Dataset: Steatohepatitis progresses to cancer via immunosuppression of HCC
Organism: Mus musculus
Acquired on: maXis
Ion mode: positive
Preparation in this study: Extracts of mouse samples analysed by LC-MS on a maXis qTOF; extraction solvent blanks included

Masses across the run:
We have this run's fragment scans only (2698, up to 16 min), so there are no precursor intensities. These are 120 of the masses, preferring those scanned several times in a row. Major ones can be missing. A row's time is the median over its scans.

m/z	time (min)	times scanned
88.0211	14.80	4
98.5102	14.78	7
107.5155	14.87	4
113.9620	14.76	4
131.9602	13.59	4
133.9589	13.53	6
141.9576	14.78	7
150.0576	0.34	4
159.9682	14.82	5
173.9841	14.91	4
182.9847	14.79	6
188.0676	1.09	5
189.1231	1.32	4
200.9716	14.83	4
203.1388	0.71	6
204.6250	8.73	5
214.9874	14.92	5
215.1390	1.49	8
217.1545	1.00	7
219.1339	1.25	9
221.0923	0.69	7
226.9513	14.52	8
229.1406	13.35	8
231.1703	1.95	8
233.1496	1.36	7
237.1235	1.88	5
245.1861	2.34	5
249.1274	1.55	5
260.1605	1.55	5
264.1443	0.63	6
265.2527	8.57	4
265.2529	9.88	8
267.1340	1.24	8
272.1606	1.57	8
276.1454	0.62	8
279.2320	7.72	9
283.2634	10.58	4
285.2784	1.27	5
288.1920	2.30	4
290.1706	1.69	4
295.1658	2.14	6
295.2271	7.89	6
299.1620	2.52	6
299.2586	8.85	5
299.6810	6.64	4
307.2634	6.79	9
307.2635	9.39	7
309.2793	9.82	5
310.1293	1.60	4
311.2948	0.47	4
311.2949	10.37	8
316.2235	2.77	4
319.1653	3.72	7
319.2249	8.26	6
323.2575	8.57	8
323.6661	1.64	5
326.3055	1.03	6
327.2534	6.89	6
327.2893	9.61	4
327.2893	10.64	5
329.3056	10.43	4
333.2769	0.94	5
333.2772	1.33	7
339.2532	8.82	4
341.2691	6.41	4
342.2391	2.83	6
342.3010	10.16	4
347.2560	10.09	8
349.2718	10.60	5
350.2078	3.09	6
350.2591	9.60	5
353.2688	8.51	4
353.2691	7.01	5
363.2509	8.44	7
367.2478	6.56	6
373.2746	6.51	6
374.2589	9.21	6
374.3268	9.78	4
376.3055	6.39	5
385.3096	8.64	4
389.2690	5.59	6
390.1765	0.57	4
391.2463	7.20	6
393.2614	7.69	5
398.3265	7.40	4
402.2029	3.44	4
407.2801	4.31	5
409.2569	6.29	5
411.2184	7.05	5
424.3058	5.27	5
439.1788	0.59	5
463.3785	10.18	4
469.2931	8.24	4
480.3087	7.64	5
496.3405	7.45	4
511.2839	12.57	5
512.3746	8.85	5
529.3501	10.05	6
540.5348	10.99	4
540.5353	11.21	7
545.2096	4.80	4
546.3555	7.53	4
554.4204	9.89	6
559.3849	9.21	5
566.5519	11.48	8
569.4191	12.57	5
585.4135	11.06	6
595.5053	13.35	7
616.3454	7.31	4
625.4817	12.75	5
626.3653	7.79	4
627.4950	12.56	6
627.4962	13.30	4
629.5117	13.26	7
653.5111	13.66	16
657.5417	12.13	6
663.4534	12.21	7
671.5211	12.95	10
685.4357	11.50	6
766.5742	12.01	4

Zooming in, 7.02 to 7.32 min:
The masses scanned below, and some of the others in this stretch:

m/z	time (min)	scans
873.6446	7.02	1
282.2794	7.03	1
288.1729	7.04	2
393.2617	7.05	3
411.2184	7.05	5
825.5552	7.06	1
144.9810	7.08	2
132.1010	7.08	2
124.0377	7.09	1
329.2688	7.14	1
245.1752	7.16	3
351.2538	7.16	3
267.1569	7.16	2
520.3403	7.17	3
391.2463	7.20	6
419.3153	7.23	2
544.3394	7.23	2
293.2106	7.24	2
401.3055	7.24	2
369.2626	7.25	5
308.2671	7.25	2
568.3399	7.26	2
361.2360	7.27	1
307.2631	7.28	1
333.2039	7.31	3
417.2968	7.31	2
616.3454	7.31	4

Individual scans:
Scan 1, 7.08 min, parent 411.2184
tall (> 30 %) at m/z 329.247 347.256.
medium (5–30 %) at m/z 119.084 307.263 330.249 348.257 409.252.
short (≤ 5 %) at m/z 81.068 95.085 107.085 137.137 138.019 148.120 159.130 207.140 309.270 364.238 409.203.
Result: Ion formula probably C20H36NaO5S+. A better scan would help confirm this.

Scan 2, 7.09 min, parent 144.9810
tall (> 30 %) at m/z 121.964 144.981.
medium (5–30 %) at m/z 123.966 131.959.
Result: Likely inorganic or metal-containing ion.

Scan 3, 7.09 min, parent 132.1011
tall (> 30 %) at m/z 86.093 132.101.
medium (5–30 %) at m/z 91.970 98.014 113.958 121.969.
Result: Ion formula probably C6H14NO2+. A better scan would help confirm this.

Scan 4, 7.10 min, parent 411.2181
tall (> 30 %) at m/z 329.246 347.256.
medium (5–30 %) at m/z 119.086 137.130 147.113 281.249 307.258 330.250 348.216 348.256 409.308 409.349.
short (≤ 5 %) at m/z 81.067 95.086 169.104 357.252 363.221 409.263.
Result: Ion formula probably C20H36NaO5S+.

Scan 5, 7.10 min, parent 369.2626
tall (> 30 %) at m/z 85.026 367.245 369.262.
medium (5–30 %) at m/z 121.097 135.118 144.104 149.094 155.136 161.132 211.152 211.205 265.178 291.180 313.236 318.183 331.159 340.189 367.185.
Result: Ion formula probably C21H37O5+.

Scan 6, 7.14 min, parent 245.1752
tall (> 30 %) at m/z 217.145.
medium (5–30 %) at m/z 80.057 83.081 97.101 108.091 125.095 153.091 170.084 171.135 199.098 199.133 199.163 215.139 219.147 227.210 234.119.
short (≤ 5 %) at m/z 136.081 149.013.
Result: Ion formula probably C13H25O4+. A better scan would help confirm this.

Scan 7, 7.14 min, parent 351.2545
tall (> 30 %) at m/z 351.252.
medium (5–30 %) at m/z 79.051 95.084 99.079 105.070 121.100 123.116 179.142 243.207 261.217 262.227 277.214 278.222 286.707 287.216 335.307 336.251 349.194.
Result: Ion formula probably C21H35O4+. A better scan would help confirm this.

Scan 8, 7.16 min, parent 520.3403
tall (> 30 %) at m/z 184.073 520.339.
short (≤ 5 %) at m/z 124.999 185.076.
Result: Probably LPC 18:2, C26H50NO7P, as [M+H]+.
Peaks: 520.339 C26H51NO7P+ (precursor); 184.073 C5H15NO4P+; 124.999 C2H6O4P+

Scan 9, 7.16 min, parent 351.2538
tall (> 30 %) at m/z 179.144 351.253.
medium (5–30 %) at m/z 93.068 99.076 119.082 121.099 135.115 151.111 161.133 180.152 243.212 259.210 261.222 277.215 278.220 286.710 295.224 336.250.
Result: Ion formula probably C21H35O4+.

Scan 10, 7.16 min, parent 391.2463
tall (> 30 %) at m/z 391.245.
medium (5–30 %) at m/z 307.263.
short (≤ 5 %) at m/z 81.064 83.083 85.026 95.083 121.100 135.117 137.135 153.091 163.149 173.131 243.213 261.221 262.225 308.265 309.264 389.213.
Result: Ion formula probably C23H35O5+. A better scan would help confirm this.

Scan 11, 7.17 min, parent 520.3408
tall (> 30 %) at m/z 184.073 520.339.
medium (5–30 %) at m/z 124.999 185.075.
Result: Probably LPC 18:2, C26H50NO7P, as [M+H]+.
Peaks: 520.339 C26H51NO7P+ (precursor); 184.073 C5H15NO4P+; 124.999 C2H6O4P+

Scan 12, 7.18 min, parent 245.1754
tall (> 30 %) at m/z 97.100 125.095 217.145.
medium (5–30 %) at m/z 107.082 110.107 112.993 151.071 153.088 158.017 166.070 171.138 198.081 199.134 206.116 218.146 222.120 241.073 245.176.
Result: Ion formula probably C13H25O4+.

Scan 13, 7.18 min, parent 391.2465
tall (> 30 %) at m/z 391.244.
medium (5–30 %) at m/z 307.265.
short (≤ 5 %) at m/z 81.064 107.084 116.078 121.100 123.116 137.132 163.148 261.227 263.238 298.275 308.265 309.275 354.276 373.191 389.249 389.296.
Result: Ion formula probably C23H35O5+. A better scan would help confirm this.

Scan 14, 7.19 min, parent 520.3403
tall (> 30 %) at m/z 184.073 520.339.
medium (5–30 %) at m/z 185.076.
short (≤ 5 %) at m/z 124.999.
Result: Probably LPC 18:2, C26H50NO7P, as [M+H]+.
Peaks: 520.339 C26H51NO7P+ (precursor); 184.073 C5H15NO4P+

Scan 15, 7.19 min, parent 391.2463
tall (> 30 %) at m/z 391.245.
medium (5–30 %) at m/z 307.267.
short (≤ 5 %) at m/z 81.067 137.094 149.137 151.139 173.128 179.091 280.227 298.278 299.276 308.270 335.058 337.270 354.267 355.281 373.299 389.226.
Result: Ion formula probably C23H35O5+. A better scan would help confirm this.

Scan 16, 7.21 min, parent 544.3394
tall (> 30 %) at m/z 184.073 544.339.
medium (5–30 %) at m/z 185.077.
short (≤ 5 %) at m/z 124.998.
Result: Tentatively the lipid LPC 20:4 (C28H50NO7P, [M+H]+).
Peaks: 544.339 C28H51NO7P+ (precursor); 184.073 C5H15NO4P+

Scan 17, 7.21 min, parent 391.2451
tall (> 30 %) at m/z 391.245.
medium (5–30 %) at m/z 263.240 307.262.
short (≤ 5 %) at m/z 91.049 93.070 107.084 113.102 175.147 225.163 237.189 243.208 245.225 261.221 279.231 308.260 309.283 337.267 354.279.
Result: Ion formula probably C21H36NaO5+. Another ion of the same compound would help confirm this.

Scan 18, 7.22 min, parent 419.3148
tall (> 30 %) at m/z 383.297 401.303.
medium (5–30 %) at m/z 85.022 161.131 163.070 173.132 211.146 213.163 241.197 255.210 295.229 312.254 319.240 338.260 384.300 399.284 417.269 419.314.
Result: Ion C26H43O4+, likely [M+H]+ of C26H42O4; structure open.

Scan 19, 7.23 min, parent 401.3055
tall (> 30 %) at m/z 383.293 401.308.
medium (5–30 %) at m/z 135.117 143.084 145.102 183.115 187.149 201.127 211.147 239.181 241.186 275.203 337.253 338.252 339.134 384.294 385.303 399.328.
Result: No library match. Formula candidates: C26H41O3+ 0.90. Under C26H41O3+: assigned ions: 383.293 C26H39O2+, 337.253 C24H33O+, 211.147 C16H19+, 201.127 C14H17O+, 145.102 C11H13+, 143.084 C11H11+, 135.117 C10H15+. Losses from the precursor: H2O to 383.293.

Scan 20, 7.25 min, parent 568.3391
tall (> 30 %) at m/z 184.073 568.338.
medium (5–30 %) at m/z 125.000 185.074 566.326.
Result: Tentatively the lipid LPC 22:6 (C30H50NO7P, [M+H]+). A better scan would help confirm this.
Peaks: 568.338 C30H51NO7P+ (precursor); 184.073 C5H15NO4P+; 125.000 C2H6O4P+

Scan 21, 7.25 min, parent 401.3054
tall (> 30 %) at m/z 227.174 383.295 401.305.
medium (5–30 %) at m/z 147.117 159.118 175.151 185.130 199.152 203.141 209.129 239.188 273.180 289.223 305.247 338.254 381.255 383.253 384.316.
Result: Ion formula C26H41O3+; adduct and structure open. Some main peaks are unassigned, so the spectrum may be mixed.

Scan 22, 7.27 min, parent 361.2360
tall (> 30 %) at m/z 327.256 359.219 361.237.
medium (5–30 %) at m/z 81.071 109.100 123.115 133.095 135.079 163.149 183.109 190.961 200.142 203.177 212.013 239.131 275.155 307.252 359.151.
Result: Ion formula probably C22H33O4+. A better scan would help confirm this.

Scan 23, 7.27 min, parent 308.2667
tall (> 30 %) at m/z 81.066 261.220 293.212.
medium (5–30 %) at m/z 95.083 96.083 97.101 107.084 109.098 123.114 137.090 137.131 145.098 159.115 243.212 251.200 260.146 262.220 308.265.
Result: Ion formula probably C20H35O2+. What was isolated is the M+1 isotope of that ion.

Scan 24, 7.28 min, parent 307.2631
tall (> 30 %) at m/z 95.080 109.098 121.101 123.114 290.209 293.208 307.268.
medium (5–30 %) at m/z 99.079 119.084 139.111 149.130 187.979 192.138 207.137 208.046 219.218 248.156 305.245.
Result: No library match. Formula: undetermined. By mass alone: 121.101 C9H13+.

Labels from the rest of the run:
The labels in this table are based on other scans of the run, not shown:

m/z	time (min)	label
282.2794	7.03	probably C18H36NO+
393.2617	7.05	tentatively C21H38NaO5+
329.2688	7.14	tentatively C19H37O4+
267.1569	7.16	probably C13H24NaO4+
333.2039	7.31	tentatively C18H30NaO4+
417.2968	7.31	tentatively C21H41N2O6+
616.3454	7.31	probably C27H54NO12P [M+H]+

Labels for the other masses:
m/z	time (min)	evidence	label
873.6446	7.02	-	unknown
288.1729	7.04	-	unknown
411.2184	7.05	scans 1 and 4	tentatively C20H36NaO5S+
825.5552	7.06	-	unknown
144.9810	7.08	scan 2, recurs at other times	probably an inorganic or metal-containing ion (perhaps background, or a peak's tail)
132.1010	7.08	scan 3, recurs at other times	tentatively C6H14NO2+ (perhaps background, or a peak's tail)
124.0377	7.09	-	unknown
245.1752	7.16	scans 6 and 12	tentatively C13H25O4+
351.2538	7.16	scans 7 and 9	tentatively C21H35O4+
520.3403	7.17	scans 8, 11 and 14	likely LPC 18:2, C26H50NO7P [M+H]+
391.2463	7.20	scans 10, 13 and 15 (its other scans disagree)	tentatively C23H35O5+
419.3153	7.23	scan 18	probably C26H42O4 [M+H]+
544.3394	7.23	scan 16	tentatively LPC 20:4, C28H50NO7P [M+H]+
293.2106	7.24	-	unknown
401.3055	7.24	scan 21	probably C26H41O3+ (the spectrum may be mixed)
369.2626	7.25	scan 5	tentatively C21H37O5+
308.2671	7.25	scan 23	perhaps an isotope peak of C20H35O2+
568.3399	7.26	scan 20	tentatively LPC 22:6, C30H50NO7P [M+H]+
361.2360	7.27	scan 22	tentatively C22H33O4+
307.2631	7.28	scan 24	unknown